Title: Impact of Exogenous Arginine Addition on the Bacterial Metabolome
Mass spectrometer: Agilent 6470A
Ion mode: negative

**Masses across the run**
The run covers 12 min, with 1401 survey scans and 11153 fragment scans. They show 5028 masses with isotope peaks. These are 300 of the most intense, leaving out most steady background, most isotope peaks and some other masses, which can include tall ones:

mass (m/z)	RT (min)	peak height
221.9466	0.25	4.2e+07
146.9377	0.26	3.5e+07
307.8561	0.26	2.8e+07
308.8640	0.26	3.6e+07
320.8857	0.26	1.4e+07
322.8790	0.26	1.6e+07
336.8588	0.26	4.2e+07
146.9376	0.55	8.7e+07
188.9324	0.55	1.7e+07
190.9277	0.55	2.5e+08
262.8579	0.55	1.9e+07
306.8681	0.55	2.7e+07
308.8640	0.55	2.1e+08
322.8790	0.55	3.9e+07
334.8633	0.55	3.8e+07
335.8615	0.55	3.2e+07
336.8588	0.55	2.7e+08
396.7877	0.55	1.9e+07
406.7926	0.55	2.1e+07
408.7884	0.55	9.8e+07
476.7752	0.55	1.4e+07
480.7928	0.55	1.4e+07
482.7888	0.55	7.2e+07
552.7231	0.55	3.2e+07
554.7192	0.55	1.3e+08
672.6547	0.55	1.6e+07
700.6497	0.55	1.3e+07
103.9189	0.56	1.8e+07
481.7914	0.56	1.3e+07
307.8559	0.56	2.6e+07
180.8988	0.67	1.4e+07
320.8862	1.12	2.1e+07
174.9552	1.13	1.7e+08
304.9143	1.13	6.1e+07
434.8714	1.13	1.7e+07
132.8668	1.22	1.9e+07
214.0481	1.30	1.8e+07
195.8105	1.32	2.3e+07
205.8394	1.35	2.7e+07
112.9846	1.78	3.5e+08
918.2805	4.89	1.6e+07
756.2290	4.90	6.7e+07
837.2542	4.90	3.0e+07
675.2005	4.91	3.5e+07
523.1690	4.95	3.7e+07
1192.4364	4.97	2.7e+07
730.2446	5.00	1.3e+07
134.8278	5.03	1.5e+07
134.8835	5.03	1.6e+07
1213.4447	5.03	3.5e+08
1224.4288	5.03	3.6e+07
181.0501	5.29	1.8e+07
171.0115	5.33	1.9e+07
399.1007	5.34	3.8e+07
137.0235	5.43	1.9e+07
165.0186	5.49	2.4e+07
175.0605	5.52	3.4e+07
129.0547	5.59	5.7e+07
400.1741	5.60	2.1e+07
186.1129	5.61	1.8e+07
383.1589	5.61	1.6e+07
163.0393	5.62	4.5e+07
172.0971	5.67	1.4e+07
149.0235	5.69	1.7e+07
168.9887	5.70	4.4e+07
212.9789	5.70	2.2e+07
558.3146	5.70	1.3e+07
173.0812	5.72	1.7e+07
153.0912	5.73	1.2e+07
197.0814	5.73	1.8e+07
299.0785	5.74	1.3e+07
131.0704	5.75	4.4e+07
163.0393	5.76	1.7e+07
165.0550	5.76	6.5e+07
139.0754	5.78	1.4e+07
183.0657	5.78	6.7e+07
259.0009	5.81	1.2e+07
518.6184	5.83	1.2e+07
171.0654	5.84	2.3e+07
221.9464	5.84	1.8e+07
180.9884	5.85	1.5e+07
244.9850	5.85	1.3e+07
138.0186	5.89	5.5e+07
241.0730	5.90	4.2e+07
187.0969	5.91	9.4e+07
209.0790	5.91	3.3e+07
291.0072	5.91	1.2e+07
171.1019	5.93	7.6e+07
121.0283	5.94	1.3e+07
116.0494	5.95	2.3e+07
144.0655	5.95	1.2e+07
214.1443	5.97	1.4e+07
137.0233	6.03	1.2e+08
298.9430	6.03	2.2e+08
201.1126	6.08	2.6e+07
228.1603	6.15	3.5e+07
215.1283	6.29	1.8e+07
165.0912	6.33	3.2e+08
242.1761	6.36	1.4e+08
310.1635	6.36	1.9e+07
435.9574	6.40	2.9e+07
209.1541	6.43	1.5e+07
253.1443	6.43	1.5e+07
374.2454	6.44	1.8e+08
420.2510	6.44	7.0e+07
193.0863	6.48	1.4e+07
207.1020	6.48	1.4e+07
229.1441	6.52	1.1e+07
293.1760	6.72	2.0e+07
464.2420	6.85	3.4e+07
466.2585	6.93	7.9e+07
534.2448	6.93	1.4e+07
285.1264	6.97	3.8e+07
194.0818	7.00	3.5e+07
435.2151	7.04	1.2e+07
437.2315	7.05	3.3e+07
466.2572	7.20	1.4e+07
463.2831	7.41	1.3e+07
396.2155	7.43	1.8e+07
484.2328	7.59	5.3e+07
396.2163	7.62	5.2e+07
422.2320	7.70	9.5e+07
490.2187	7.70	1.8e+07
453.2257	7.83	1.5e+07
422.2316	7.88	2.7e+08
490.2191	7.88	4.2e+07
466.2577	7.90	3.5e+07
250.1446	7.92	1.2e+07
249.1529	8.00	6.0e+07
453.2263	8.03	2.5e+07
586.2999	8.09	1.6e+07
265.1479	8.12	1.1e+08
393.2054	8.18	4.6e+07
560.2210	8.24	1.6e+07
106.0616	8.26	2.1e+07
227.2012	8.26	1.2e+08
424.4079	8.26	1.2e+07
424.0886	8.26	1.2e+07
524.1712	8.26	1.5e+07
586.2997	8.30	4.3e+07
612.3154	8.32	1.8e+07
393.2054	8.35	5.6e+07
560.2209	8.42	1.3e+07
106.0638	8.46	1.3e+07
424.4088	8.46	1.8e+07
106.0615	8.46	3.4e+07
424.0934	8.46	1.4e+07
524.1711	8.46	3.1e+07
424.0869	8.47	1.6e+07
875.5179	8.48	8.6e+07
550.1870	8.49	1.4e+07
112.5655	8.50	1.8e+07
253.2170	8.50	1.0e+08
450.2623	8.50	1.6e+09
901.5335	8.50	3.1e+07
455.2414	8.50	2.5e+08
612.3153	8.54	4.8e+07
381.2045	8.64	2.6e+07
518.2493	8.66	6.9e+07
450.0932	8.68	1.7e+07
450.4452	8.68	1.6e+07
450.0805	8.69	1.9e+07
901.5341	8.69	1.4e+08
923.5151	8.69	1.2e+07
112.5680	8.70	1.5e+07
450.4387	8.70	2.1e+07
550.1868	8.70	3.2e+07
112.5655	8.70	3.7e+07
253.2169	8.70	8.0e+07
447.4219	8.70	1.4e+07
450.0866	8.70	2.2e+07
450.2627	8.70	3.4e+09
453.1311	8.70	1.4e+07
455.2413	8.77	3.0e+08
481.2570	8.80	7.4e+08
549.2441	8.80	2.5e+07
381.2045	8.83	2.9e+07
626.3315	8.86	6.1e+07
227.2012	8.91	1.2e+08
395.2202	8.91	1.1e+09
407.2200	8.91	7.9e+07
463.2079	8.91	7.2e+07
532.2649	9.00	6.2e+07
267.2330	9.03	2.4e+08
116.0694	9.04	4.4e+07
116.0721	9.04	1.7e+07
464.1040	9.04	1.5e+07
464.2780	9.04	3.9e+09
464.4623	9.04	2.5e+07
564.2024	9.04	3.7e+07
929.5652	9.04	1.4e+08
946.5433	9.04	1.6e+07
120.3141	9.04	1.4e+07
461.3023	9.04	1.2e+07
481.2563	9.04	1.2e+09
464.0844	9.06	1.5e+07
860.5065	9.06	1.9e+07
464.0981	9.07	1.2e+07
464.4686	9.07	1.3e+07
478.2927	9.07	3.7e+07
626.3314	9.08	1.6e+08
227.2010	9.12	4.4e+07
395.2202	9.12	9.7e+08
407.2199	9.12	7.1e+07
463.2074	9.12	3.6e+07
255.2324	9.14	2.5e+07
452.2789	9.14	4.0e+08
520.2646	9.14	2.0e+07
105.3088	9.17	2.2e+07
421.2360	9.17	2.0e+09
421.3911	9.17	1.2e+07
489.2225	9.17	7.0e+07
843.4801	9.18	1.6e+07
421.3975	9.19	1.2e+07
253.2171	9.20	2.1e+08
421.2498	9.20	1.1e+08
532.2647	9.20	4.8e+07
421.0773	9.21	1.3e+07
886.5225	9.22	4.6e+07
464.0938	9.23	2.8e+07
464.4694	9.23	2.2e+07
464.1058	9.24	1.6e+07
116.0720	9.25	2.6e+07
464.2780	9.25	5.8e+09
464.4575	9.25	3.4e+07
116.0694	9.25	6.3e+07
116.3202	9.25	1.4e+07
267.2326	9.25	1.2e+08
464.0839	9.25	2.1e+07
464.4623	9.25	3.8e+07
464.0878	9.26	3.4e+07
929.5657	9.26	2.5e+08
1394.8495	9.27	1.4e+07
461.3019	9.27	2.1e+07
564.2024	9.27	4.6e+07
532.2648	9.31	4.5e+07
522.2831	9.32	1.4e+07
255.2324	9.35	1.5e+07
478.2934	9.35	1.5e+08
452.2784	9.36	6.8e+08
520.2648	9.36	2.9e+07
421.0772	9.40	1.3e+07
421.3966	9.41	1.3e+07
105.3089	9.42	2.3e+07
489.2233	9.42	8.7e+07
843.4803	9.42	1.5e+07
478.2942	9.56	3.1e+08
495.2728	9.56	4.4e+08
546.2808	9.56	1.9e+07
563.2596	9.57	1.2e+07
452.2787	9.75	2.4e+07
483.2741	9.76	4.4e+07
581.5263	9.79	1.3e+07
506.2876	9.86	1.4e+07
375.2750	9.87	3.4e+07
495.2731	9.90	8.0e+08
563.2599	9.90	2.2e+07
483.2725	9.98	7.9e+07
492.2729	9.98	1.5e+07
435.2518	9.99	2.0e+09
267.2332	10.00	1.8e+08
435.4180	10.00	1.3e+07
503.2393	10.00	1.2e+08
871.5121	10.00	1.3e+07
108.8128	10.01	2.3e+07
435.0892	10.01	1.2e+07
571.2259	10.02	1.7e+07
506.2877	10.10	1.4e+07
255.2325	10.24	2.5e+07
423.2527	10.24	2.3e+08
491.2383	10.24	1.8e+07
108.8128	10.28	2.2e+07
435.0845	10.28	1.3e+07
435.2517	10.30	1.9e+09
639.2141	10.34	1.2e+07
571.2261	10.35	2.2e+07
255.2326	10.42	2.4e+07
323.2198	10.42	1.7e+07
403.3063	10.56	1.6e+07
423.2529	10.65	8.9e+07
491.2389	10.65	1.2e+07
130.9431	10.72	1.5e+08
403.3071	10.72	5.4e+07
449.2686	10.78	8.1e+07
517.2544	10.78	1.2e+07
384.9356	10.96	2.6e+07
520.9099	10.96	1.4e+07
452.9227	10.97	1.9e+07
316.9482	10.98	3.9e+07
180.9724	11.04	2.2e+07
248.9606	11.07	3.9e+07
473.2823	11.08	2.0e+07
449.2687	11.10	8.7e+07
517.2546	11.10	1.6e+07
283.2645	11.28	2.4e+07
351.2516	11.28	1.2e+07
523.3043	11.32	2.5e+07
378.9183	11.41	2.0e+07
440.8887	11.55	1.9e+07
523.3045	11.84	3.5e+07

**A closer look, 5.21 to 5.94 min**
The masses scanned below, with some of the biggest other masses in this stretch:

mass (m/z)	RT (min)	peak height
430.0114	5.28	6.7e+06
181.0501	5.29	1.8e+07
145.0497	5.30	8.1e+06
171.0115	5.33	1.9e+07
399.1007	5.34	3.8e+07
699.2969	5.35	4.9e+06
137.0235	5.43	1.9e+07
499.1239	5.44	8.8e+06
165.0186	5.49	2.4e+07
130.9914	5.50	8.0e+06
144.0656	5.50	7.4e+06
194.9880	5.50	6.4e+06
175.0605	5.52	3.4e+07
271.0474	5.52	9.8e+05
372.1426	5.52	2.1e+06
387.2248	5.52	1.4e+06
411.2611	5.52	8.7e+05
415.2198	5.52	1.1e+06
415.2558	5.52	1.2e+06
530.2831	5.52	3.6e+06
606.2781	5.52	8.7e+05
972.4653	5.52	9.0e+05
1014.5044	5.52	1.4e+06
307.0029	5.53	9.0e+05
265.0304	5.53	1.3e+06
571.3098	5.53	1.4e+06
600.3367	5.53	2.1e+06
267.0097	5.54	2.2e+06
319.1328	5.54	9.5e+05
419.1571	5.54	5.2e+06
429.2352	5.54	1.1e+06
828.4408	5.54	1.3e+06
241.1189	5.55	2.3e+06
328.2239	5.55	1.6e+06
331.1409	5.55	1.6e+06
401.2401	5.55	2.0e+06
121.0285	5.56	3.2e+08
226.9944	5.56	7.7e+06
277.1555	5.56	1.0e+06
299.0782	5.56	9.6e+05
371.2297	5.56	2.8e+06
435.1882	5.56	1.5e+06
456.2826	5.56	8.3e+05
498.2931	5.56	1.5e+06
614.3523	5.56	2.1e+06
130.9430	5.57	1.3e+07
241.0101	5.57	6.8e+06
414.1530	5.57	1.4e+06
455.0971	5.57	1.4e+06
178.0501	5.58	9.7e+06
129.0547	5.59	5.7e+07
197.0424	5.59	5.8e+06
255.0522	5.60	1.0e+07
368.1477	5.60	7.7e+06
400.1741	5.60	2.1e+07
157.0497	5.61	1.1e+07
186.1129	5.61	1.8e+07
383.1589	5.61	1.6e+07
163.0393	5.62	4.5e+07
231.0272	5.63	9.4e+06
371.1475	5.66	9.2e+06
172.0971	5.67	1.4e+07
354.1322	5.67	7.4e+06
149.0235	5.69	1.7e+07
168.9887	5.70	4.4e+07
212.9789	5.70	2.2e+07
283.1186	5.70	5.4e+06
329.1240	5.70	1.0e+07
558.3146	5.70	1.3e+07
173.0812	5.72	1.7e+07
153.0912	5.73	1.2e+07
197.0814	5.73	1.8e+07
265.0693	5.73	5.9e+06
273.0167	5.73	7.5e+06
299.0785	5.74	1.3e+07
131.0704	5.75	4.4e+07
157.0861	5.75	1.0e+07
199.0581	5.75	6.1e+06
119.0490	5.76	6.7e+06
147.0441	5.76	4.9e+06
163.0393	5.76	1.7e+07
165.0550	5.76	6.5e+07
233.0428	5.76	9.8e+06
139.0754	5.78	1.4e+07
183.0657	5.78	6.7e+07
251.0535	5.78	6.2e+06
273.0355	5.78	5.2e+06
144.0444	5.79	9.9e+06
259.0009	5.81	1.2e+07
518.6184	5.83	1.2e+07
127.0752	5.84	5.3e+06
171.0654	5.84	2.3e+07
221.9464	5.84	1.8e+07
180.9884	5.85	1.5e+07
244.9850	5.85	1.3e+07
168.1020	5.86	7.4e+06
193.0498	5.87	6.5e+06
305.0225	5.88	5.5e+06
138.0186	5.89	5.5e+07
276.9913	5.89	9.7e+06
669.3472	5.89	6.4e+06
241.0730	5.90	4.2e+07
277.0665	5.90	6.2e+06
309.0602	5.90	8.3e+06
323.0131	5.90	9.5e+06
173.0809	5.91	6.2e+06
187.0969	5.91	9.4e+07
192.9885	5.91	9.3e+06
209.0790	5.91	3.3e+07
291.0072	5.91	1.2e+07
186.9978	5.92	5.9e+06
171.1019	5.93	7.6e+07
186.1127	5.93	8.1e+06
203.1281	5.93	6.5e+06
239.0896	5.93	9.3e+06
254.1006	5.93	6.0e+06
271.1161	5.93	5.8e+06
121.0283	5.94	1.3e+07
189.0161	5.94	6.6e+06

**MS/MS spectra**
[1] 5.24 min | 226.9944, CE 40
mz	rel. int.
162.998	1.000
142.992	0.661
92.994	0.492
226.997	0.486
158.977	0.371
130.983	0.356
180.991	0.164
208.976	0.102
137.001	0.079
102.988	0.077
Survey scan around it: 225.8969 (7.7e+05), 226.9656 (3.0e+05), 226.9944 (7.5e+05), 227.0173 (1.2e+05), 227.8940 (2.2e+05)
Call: The ion is C5H2F7O2-.
Annotated peaks: 162.998 C4HF6- (CHFO2 lost); 142.992 C4F5- (CH2F2O2 lost); 137.001 C5HF4-; 92.994 C3F3- (C2H2F4O2 lost)

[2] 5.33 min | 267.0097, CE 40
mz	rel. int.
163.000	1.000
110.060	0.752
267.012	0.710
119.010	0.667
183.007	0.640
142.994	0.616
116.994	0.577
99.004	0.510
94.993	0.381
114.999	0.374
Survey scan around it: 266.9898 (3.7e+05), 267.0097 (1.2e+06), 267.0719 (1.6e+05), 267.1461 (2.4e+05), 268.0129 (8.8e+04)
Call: No annotation.

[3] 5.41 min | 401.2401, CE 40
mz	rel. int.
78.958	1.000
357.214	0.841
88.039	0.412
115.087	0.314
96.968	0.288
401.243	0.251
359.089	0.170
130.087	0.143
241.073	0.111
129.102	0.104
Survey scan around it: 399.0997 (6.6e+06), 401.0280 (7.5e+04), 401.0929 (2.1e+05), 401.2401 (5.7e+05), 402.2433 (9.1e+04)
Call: Likely formula C18H34N4O6 ([M-H]-, ion C18H33N4O6-). The spectrum may be mixed.
Annotated peaks: 401.243 C18H33N4O6- (precursor); 357.214 C16H29N4O5- (C2H4O lost); 241.073 C11H13O6- (C7H20N4 lost); 130.087 C6H12NO2-; 129.102 C6H13N2O-; 115.087 C5H11N2O-; 88.039 C3H6NO2-

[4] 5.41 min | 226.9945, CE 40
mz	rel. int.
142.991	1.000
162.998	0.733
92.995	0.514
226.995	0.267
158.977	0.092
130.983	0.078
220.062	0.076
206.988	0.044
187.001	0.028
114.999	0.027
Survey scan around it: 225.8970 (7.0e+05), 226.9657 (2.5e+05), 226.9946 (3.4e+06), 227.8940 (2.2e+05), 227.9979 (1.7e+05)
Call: The ion is C5H2F7O2-.
Annotated peaks: 226.995 C5H2F7O2- (precursor); 206.988 C5HF6O2- (HF lost); 162.998 C4HF6- (CHFO2 lost); 142.991 C4F5- (CH2F2O2 lost); 92.995 C3F3- (C2H2F4O2 lost)

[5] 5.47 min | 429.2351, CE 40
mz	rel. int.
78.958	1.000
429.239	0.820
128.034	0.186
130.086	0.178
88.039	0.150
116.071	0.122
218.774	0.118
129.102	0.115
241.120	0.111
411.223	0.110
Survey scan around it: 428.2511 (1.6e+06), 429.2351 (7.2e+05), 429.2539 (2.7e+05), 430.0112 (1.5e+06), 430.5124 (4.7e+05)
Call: Ion formula probably C19H33N4O7-. This scan alone may not settle the call. The spectrum may be mixed.

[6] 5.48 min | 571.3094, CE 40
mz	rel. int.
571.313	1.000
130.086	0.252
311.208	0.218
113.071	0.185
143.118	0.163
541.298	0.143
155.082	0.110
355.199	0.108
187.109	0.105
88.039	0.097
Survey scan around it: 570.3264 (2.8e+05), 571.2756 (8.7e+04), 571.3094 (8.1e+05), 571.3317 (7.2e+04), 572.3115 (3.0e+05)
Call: Ranked ion formulas (unconfirmed): C24H47N2O13-, score 0.10. Losses from the precursor: CH2O to 541.298.

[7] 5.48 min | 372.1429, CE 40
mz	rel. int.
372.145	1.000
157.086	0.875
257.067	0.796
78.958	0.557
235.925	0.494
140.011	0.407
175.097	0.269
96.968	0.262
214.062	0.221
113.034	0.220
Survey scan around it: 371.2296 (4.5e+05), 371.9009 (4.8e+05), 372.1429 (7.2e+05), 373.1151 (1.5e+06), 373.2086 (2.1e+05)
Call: Ion formula probably C13H27NO9P-. This ion alone may not settle the call.
Annotated peaks: 372.145 C13H27NO9P- (precursor); 175.097 C8H15O4- (C5H12NO5P lost); 157.086 C8H13O3-; 140.011 C2H7NO4P-; 96.968 H2O4P-; 78.958 O3P-

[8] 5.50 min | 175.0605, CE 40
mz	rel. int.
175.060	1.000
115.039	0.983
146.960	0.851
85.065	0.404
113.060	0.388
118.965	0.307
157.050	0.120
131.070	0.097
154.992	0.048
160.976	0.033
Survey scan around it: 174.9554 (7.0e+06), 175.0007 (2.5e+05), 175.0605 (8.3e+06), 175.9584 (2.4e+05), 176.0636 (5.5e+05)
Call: The ion is C7H11O5-.
Annotated peaks: 175.060 C7H11O5- (precursor); 157.050 C7H9O4- (H2O lost); 131.070 C6H11O3- (CO2 lost); 115.039 C5H7O3- (C2H4O2 lost); 113.060 C6H9O2- (CH2O3 lost); 85.065 C5H9O- (C2H2O4 lost)

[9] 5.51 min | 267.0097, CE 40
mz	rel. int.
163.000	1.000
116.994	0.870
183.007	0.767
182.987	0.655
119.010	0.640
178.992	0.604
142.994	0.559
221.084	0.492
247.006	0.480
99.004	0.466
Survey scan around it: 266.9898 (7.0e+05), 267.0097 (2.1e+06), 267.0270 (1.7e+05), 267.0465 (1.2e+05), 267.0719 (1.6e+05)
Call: Not annotated.

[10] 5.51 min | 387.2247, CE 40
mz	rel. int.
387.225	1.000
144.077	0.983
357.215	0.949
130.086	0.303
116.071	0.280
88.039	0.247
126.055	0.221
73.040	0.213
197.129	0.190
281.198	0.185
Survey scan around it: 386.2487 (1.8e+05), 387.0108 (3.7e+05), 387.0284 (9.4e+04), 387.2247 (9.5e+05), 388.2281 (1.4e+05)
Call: Likely formula C17H32N4O6 ([M-H]-, ion C17H31N4O6-). Class: Polypeptides.
Annotated peaks: 387.225 C17H31N4O6- (precursor); 357.215 C16H29N4O5- (CH2O lost); 197.129 C10H17N2O2- (C7H14N2O4 lost); 144.077 C5H10N3O2-; 130.086 C6H12NO2-; 126.055 C6H8NO2-; 116.071 C5H10NO2-; 88.039 C3H6NO2-; 73.040 C2H5N2O-

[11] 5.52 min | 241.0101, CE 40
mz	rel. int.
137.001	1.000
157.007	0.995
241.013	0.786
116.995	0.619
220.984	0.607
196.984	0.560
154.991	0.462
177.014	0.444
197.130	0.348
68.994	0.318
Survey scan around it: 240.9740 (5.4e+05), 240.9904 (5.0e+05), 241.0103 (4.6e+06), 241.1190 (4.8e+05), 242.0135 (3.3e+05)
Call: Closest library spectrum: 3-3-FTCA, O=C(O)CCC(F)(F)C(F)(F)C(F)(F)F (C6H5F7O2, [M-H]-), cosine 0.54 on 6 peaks; too weak to name it.

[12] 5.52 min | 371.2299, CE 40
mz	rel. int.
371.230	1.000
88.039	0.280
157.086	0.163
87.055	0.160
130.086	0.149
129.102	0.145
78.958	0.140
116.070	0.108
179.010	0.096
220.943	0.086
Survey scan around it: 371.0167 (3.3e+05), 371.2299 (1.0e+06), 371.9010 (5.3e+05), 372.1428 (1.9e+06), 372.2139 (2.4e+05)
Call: Likely formula C17H32N4O5 ([M-H]-, ion C17H31N4O5-). Class: Polypeptides. This scan alone may not settle the call. The spectrum may be mixed.
Structure candidates for C17H32N4O5 [M-H]-, most likely first: CC(C)C(N)C(=O)NCC(=O)NC(C(=O)NC(C(=O)O)C(C)C)C(C)C (in silico), p=0.10; something else, p=0.90
Annotated peaks: 371.230 C17H31N4O5- (precursor); 157.086 C8H13O3-; 130.086 C6H12NO2-; 129.102 C6H13N2O-; 116.070 C5H10NO2-; 88.039 C3H6NO2-; 87.055 C3H7N2O-

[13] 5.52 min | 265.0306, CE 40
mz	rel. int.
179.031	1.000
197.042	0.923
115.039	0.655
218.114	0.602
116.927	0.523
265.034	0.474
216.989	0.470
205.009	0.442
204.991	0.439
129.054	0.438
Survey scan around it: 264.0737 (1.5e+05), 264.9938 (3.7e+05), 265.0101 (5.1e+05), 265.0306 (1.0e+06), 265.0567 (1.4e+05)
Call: Ranked ion formulas (unconfirmed): C7H9N2O9-, score 0.20. Losses from the precursor: C2H4O2 to 205.009, C3H2O3 to 179.031. The spectrum may be mixed.

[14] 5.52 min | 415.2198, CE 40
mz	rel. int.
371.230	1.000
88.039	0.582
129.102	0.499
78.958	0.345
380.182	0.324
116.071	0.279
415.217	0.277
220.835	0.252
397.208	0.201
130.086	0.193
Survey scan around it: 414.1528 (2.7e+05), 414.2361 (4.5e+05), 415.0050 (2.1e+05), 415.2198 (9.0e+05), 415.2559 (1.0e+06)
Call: Likely formula C18H32N4O7 ([M-H]-, ion C18H31N4O7-). Class: Polypeptides. This scan alone may not settle the call. The spectrum may be mixed.
Annotated peaks: 415.217 C18H31N4O7- (precursor); 397.208 C18H29N4O6- (H2O lost); 380.182 C18H26N3O6- (H2O + NH3 lost); 371.230 C17H31N4O5- (CO2 lost); 130.086 C6H12NO2-; 129.102 C6H13N2O-; 116.071 C5H10NO2-; 88.039 C3H6NO2-

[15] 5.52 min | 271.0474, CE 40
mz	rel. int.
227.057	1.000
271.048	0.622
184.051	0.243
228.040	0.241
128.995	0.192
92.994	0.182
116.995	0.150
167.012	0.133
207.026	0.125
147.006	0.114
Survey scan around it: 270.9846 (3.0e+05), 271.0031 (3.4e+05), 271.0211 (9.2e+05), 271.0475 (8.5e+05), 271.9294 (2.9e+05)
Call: Losses from the precursor: CO2 to 227.057. The spectrum may be mixed.

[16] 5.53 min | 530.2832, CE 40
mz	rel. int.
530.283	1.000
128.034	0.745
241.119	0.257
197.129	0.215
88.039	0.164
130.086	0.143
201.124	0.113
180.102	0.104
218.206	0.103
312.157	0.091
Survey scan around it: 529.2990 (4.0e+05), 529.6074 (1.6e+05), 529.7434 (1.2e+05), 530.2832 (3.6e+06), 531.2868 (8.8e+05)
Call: Likely formula C23H41N5O9 ([M-H]-, ion C23H40N5O9-).
Annotated peaks: 530.283 C23H40N5O9- (precursor); 312.157 C14H22N3O5-; 241.119 C11H17N2O4-; 201.124 C9H17N2O3-; 197.129 C10H17N2O2-; 180.102 C10H14NO2-; 130.086 C6H12NO2-; 128.034 C5H6NO3-; 88.039 C3H6NO2-

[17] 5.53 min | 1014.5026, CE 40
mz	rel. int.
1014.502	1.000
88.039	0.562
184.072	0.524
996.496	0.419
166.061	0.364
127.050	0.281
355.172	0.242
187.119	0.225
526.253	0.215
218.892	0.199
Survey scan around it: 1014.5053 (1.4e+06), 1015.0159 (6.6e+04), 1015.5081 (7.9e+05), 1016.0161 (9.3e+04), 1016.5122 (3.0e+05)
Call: Losses from the precursor: H2O to 996.496.

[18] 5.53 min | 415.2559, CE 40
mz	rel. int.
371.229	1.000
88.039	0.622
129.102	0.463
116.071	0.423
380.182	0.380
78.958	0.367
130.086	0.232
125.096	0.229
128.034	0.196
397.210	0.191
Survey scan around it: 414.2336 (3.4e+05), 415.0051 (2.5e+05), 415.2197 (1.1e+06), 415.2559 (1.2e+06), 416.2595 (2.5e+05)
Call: Ion formula probably C19H35N4O6-. This ion alone may not settle the call. The spectrum may be mixed.
Annotated peaks: 371.229 C17H31N4O5- (C2H4O lost); 130.086 C6H12NO2-; 129.102 C6H13N2O-; 128.034 C5H6NO3-; 125.096 C8H13O-; 116.071 C5H10NO2-; 88.039 C3H6NO2-

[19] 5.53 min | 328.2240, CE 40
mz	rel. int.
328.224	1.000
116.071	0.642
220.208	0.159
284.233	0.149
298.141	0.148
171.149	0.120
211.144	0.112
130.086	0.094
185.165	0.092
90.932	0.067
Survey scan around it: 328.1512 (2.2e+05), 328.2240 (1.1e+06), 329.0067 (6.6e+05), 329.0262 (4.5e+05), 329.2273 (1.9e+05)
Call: Likely formula C16H31N3O4 ([M-H]-, ion C16H30N3O4-).
Annotated peaks: 328.224 C16H30N3O4- (precursor); 284.233 C15H30N3O2- (CO2 lost); 220.208 C15H26N- (CH4N2O4 lost); 211.144 C11H19N2O2- (C5H11NO2 lost); 185.165 C10H21N2O- (C6H9NO3 lost); 171.149 C9H19N2O- (C7H11NO3 lost); 130.086 C6H12NO2- (C10H18N2O2 lost); 116.071 C5H10NO2-

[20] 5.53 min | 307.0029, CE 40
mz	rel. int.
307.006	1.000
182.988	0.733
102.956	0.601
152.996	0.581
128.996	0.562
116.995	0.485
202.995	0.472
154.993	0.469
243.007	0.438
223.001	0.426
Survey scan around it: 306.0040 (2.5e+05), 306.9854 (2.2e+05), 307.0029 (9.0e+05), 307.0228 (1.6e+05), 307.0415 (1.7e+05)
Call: Possibly a dimer of the ion at 152.996.

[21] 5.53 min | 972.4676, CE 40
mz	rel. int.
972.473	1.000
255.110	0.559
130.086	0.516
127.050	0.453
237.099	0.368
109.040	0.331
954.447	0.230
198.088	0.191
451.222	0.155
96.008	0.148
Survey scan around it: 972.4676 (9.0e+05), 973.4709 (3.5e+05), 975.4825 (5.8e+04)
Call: Unknown.

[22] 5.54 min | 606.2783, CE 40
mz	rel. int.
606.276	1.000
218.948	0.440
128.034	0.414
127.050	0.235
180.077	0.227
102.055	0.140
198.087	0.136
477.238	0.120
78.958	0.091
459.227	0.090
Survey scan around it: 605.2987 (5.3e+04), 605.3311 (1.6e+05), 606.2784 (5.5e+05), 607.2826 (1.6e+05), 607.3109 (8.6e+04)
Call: Losses from the precursor: C5H7NO3 to 477.238.

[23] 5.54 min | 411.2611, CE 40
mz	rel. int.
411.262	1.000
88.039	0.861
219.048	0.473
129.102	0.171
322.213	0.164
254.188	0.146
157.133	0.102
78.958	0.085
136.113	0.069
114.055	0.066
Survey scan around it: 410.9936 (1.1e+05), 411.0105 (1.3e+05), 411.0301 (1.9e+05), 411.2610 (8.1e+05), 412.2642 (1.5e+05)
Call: Likely formula C20H36N4O5 ([M-H]-, ion C20H35N4O5-). Class: Polypeptides.
Annotated peaks: 411.262 C20H35N4O5- (precursor); 322.213 C17H28N3O3- (C3H7NO2 lost); 157.133 C8H17N2O-; 136.113 C9H14N-; 129.102 C6H13N2O-; 114.055 C5H8NO2-; 88.039 C3H6NO2-

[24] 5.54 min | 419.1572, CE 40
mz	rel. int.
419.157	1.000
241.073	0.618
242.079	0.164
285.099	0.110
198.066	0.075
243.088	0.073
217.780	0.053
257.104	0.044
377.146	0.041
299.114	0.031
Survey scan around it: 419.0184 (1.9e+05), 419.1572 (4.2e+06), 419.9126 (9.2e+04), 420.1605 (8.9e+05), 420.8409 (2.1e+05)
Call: Likely formula C19H24N4O7 ([M-H]-, ion C19H23N4O7-). Class: Pteridines and derivatives.
Structure candidates for C19H24N4O7 [M-H]-, most likely first: CC(=O)N1c2cc(C)c(C)cc2N(CC(O)C(O)C(O)CO)c2[nH]c(=O)[nH]c(=O)c21 (in silico), p=0.11; Cc1cc2nc3c(=O)n(C(C)O)c(=O)nc-3n(CC(O)C(O)C(O)CO)c2cc1C, p=0.03; something else, p=0.86
Annotated peaks: 419.157 C19H23N4O7- (precursor); 377.146 C17H21N4O6- (C2H2O lost); 257.104 C13H13N4O2- (C6H10O5 lost); 198.066 C11H8N3O-

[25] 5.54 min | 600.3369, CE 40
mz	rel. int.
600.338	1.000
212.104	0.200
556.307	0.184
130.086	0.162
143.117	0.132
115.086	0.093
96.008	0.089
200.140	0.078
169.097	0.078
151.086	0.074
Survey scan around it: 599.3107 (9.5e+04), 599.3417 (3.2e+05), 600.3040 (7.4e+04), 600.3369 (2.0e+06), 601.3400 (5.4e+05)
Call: No annotation.

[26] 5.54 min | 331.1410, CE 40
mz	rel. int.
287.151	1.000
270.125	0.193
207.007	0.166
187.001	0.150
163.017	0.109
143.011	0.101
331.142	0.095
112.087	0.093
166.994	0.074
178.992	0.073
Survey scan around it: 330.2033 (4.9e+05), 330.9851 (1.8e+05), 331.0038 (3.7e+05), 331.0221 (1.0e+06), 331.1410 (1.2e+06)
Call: Likely formula C16H20N4O4 ([M-H]-, ion C16H19N4O4-).
Annotated peaks: 331.142 C16H19N4O4- (precursor); 287.151 C15H19N4O2- (CO2 lost); 270.125 C15H16N3O2- (CH3NO2 lost); 143.011 C4H3N2O4- (C12H16N2 lost); 112.087 C5H10N3-

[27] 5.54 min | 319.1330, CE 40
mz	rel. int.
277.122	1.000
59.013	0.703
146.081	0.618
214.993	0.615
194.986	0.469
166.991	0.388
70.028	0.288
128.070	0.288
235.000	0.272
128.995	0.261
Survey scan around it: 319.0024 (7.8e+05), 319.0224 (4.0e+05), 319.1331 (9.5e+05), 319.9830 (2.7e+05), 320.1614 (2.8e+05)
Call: The ion is C13H23N2O5S-.
Annotated peaks: 277.122 C11H21N2O4S- (C2H2O lost); 146.081 C6H12NO3- (C7H11NO2S lost); 128.995 C3HN2O4- (C10H22OS lost); 128.070 C6H10NO2- (C7H13NO3S lost); 70.028 C3H4NO-; 59.013 C2H3O2-

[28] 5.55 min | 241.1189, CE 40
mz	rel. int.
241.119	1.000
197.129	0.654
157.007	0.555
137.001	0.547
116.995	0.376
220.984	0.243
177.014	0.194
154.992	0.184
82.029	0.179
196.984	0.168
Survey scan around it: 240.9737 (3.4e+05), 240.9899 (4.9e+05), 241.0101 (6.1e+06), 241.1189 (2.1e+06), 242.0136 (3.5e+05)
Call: Likely formula C11H18N2O4 ([M-H]-, ion C11H17N2O4-). The spectrum may be mixed.

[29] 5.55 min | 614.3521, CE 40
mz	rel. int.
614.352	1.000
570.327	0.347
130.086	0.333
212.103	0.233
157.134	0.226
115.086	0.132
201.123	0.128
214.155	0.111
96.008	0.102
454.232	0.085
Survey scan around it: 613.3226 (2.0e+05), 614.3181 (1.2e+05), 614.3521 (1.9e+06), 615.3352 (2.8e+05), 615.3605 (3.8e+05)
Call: Ion formula probably C27H48N7O9-.
Annotated peaks: 614.352 C27H48N7O9- (precursor); 570.327 C25H44N7O8- (C2H4O lost); 214.155 C10H20N3O2-; 212.103 C9H14N3O3-; 201.123 C9H17N2O3-; 157.134 C8H17N2O-; 130.086 C6H12NO2-; 115.086 C5H11N2O-

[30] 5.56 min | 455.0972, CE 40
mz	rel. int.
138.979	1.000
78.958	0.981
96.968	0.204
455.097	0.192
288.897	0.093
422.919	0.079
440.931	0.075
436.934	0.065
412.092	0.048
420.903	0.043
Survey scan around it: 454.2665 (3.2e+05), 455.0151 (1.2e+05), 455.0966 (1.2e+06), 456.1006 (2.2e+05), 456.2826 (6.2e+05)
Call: [M-H]- of C17H21N4O9P, probably flavin mononucleotide, Cc1cc2nc3c(O)nc(=O)nc-3n(CC(O)C(O)C(O)COP(=O)(O)O)c2cc1C.
Structure candidates for C17H21N4O9P [M-H]-, most likely first: flavin mononucleotide, Cc1cc2nc3c(O)nc(=O)nc-3n(CC(O)C(O)C(O)COP(=O)(O)O)c2cc1C, p=0.75; Cc1ccc2c(nc3c(=O)[nH]c(=O)nc-3n2CC(O)C(O)C(O)COP(=O)(O)O)c1C, p=0.08; Cc1cc2nc3c(=O)n(P(=O)(O)O)c(=O)nc-3n(CC(O)C(O)C(O)CO)c2cc1C, p=0.04; something else, p=0.13
Annotated peaks: 455.097 C17H20N4O9P- (precursor); 412.092 C16H19N3O8P- (HNCO lost); 138.979 C2H4O5P-; 96.968 H2O4P- dihydrogen phosphate; 78.958 O3P- metaphosphate

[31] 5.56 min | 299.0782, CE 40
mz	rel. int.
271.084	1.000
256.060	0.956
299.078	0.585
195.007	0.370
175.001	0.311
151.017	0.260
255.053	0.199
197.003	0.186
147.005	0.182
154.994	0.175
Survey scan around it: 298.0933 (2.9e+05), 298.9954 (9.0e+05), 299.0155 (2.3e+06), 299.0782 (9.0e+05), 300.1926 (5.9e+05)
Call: Likely formula C14H12N4O4 ([M-H]-, ion C14H11N4O4-). The spectrum may be mixed.

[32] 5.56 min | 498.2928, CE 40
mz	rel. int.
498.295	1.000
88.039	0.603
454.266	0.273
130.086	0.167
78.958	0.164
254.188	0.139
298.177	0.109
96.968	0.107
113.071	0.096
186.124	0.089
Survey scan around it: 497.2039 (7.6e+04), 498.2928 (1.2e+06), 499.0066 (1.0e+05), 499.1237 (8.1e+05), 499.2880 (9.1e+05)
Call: Ion formula probably C23H40N5O7-. This ion alone may not settle the call.
Annotated peaks: 498.295 C23H40N5O7- (precursor); 454.266 C21H36N5O6- (C2H4O lost); 298.177 C14H24N3O4-; 254.188 C13H24N3O2-; 186.124 C8H16N3O2-; 130.086 C6H12NO2-; 113.071 C5H9N2O-; 88.039 C3H6NO2-

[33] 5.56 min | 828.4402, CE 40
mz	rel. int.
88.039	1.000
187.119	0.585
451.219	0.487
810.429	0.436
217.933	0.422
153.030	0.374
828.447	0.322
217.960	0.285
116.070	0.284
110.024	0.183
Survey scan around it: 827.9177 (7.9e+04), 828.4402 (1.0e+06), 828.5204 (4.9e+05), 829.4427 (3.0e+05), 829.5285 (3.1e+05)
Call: Losses from the precursor: H2O to 810.429.

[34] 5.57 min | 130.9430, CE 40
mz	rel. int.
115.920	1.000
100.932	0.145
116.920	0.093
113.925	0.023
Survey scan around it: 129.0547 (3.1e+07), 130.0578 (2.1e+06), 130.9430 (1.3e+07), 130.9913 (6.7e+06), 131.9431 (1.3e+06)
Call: Reads as inorganic or metal-containing ion.

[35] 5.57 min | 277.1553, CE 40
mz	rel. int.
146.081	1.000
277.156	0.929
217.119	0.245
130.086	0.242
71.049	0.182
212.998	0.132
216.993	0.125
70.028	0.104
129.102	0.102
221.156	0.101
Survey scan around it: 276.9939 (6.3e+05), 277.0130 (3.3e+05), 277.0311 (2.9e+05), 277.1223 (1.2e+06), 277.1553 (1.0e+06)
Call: Likely formula C15H22N2O3 ([M-H]-, ion C15H21N2O3-). Class: Carboxylic acids and derivatives. This scan alone may not settle the call. The spectrum may be mixed.
Annotated peaks: 277.156 C15H21N2O3- (precursor); 146.081 C6H12NO3- (C9H9N lost); 130.086 C6H12NO2- (C9H9NO lost); 129.102 C6H13N2O- (C9H8O2 lost); 71.049 C4H7O-; 70.028 C3H4NO-

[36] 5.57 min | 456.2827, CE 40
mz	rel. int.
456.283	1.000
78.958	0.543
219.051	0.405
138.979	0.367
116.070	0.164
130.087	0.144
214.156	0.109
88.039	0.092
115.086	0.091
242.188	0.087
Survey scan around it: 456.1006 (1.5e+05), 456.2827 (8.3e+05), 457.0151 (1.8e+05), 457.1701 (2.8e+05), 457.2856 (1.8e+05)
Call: Ion formula probably C21H38N5O6-. This ion alone may not settle the call.
Annotated peaks: 456.283 C21H38N5O6- (precursor); 219.051 C9H7N4O3-; 214.156 C10H20N3O2-; 130.087 C6H12NO2-; 116.070 C5H10NO2-; 88.039 C3H6NO2-

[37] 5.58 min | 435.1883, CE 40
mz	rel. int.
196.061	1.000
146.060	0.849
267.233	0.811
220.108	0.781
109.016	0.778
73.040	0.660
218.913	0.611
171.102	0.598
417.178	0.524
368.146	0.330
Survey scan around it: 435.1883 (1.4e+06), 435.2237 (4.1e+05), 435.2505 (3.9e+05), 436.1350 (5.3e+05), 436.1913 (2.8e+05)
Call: Losses from the precursor: H2O to 417.178.

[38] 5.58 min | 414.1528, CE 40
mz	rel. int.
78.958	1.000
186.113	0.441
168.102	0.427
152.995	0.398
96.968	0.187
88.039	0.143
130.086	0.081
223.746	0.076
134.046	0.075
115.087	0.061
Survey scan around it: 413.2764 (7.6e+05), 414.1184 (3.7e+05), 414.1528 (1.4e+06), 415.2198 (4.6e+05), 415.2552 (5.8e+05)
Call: Unassigned.

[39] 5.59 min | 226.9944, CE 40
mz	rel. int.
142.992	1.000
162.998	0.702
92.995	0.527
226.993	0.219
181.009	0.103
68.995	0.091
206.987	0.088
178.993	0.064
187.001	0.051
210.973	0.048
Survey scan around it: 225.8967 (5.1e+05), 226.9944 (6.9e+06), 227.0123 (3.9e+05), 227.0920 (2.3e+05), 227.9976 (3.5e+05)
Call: The ion is C5H2F7O2-.
Annotated peaks: 226.993 C5H2F7O2- (precursor); 206.987 C5HF6O2- (HF lost); 178.993 C4HF6O- (CHFO lost); 162.998 C4HF6- (CHFO2 lost); 142.992 C4F5- (CH2F2O2 lost); 92.995 C3F3- (C2H2F4O2 lost); 68.995 CF3- (C4H2F4O2 lost)

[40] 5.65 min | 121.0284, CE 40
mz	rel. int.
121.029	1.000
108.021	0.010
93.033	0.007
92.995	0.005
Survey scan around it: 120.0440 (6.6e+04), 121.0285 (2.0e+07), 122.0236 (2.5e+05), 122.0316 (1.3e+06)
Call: Ion formula probably C7H5O2-.
Structure candidates for C7H6O2 [M-H]-, most likely first: 2-Hydroxybenzaldehyde, O=Cc1ccccc1O, p=0.13; 3-Hydroxybenzaldehyde, O=Cc1cccc(O)c1, p=0.05; something else, p=0.82
Annotated peaks: 121.029 C7H5O2- (precursor); 93.033 C6H5O- (CO lost)

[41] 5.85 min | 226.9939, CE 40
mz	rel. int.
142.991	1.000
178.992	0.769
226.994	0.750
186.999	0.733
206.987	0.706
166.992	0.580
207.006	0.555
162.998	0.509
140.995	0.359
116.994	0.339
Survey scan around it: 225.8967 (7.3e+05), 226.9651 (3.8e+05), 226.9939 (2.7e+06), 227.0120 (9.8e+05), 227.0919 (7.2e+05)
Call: Ion formula probably C5H2F7O2-.
Annotated peaks: 226.994 C5H2F7O2- (precursor); 206.987 C5HF6O2- (HF lost); 178.992 C4HF6O- (CHFO lost); 166.992 C3HF6O- (C2HFO lost); 162.998 C4HF6- (CHFO2 lost); 142.991 C4F5- (CH2F2O2 lost); 116.994 C5F3-

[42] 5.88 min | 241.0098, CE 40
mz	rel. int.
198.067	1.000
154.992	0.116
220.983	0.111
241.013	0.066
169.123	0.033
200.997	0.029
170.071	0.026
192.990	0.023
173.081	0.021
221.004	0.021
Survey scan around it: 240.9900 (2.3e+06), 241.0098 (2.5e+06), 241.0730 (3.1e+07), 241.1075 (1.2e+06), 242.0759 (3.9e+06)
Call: The ion is C6H4F7O2-. This scan alone may not settle the call. The spectrum may be mixed.

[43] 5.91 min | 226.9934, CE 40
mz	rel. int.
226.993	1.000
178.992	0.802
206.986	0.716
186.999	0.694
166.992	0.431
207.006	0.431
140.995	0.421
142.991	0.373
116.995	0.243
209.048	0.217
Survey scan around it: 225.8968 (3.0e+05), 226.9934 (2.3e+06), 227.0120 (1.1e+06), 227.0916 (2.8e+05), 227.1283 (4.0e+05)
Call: Ion formula probably C5H2F7O2-. The spectrum may be mixed.
Annotated peaks: 226.993 C5H2F7O2- (precursor); 206.986 C5HF6O2- (HF lost); 178.992 C4HF6O- (CHFO lost); 166.992 C3HF6O- (C2HFO lost); 142.991 C4F5- (CH2F2O2 lost); 116.995 C5F3-

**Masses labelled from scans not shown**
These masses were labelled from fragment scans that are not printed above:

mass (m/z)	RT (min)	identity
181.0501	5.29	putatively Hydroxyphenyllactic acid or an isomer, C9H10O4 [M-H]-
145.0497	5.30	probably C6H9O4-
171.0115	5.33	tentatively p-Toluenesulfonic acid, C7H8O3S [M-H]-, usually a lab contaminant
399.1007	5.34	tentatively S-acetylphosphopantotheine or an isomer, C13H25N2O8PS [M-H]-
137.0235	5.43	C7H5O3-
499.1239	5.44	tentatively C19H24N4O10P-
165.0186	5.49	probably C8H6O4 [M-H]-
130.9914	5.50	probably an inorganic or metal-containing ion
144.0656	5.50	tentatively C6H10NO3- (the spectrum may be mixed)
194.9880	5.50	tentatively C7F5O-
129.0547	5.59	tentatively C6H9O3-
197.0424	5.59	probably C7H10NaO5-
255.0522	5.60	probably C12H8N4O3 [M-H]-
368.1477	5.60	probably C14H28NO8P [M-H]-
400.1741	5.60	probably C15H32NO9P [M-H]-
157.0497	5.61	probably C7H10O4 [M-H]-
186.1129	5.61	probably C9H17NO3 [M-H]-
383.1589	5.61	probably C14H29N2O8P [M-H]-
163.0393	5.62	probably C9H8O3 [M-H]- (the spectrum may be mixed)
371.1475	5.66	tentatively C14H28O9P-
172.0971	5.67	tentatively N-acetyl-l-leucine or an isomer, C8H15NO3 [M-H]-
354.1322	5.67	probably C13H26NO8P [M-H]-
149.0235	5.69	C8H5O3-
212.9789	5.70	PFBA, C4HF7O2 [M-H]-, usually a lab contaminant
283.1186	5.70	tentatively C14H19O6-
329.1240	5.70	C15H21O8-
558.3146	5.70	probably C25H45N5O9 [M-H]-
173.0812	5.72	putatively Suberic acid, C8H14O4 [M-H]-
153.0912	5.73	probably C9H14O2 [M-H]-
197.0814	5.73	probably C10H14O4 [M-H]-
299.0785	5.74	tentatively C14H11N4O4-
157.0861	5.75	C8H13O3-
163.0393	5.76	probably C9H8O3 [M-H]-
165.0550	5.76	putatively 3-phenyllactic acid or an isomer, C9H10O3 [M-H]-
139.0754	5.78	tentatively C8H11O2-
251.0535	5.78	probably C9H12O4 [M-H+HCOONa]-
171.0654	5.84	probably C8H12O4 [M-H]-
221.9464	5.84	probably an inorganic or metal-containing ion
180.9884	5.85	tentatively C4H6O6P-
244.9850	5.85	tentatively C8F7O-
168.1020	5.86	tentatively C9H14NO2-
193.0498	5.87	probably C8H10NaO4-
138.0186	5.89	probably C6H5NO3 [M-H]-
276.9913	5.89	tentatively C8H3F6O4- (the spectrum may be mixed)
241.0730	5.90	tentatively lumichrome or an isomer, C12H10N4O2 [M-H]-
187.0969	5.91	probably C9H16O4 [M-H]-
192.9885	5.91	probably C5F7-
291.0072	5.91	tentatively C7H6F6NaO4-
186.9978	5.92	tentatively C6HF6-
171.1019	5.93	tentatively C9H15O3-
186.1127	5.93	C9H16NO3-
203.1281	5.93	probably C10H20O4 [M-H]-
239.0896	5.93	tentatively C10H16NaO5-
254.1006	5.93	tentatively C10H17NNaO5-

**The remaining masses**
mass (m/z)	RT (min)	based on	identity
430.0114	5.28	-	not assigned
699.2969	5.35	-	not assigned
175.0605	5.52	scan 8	C7H11O5-
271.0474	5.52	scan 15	not assigned
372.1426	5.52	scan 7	tentatively C13H27NO9P-
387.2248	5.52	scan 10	probably C17H32N4O6 [M-H]-
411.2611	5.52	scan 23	probably C20H36N4O5 [M-H]-
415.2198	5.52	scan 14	probably C18H32N4O7 [M-H]- (the spectrum may be mixed)
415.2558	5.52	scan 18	tentatively C19H35N4O6- (the spectrum may be mixed)
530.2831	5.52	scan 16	probably C23H41N5O9 [M-H]-
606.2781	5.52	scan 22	not assigned
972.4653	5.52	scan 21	not assigned
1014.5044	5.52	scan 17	not assigned
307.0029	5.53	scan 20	not assigned
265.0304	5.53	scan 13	not assigned
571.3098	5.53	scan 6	not assigned
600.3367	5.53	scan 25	not assigned
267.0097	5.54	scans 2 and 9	not assigned
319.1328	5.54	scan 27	C13H23N2O5S-
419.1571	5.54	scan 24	probably C19H24N4O7 [M-H]-
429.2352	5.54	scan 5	tentatively C19H33N4O7- (the spectrum may be mixed)
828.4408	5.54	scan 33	not assigned
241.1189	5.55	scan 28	probably C11H18N2O4 [M-H]- (the spectrum may be mixed)
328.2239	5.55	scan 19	probably C16H31N3O4 [M-H]-
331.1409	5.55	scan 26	probably C16H20N4O4 [M-H]-
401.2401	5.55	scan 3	probably C18H34N4O6 [M-H]- (the spectrum may be mixed)
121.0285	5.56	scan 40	tentatively C7H5O2-
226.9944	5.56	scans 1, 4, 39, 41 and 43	C5H2F7O2-
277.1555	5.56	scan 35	probably C15H22N2O3 [M-H]- (the spectrum may be mixed)
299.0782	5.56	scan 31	probably C14H12N4O4 [M-H]- (the spectrum may be mixed)
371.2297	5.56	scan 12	probably C17H32N4O5 [M-H]- (the spectrum may be mixed)
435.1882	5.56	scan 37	not assigned
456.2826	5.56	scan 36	tentatively C21H38N5O6-
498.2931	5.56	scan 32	tentatively C23H40N5O7-
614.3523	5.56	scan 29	tentatively C27H48N7O9-
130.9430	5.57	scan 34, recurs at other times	probably an inorganic or metal-containing ion (perhaps background, or a peak's tail)
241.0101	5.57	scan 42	probably C6H4F7O2- (the spectrum may be mixed)
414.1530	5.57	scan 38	not assigned
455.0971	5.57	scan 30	likely flavin mononucleotide, C17H21N4O9P [M-H]-
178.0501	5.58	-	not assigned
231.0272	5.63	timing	probably [M-H+HCOONa]- of the molecule that gives 163.0393 (C9H8O3)
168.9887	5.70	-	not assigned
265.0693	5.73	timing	probably [M-H+HCOONa]- of the molecule that gives 197.0814 (C10H14O4)
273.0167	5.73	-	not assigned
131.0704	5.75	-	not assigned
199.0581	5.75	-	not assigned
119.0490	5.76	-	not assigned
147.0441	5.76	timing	probably [M-H-H2O]- of the molecule that gives 165.0550 (putatively 3-phenyllactic acid or an isomer)
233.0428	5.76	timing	probably [M-H+HCOONa]- of the molecule that gives 165.0550 (putatively 3-phenyllactic acid or an isomer)
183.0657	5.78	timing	probably [M-H]- of the molecule that gives 251.0535 (C9H12O4)
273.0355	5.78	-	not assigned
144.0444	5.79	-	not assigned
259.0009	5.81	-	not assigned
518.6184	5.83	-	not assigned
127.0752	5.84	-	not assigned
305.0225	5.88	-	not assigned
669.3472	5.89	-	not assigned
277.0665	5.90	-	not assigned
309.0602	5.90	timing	probably [M-H+HCOONa]- of the molecule that gives 241.0730 (tentatively lumichrome or an isomer)
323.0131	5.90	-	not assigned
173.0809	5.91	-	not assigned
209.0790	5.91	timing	probably [M+Na-2H]- of the molecule that gives 187.0969 (C9H16O4)
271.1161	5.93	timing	probably [M-H+HCOONa]- of the molecule that gives 203.1281 (C10H20O4)
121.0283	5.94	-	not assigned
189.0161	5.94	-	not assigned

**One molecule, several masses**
- At 5.62 min, 2 masses probably come from one molecule, C9H8O3: 163.0393 [M-H]- and 231.0272 [M-H+HCOONa]-.
- At 5.73 min, 2 masses probably come from one molecule, C10H14O4: 197.0814 [M-H]- and 265.0693 [M-H+HCOONa]-.
- At 5.76 min, 3 masses probably come from one molecule, putatively 3-phenyllactic acid or an isomer (C9H10O3): 165.0550 [M-H]-, 233.0428 [M-H+HCOONa]- and 147.0441 [M-H-H2O]-.
- At 5.78 min, 2 masses probably come from one molecule, C9H12O4: 251.0535 [M-H+HCOONa]- and 183.0657 [M-H]-.
- At 5.90 min, 2 masses probably come from one molecule, tentatively lumichrome or an isomer (C12H10N4O2): 241.0730 [M-H]- and 309.0602 [M-H+HCOONa]-.
- At 5.91 min, 2 masses probably come from one molecule, C9H16O4: 187.0969 [M-H]- and 209.0790 [M+Na-2H]-.
- At 5.93 min, 2 masses probably come from one molecule, C10H20O4: 203.1281 [M-H]- and 271.1161 [M-H+HCOONa]-.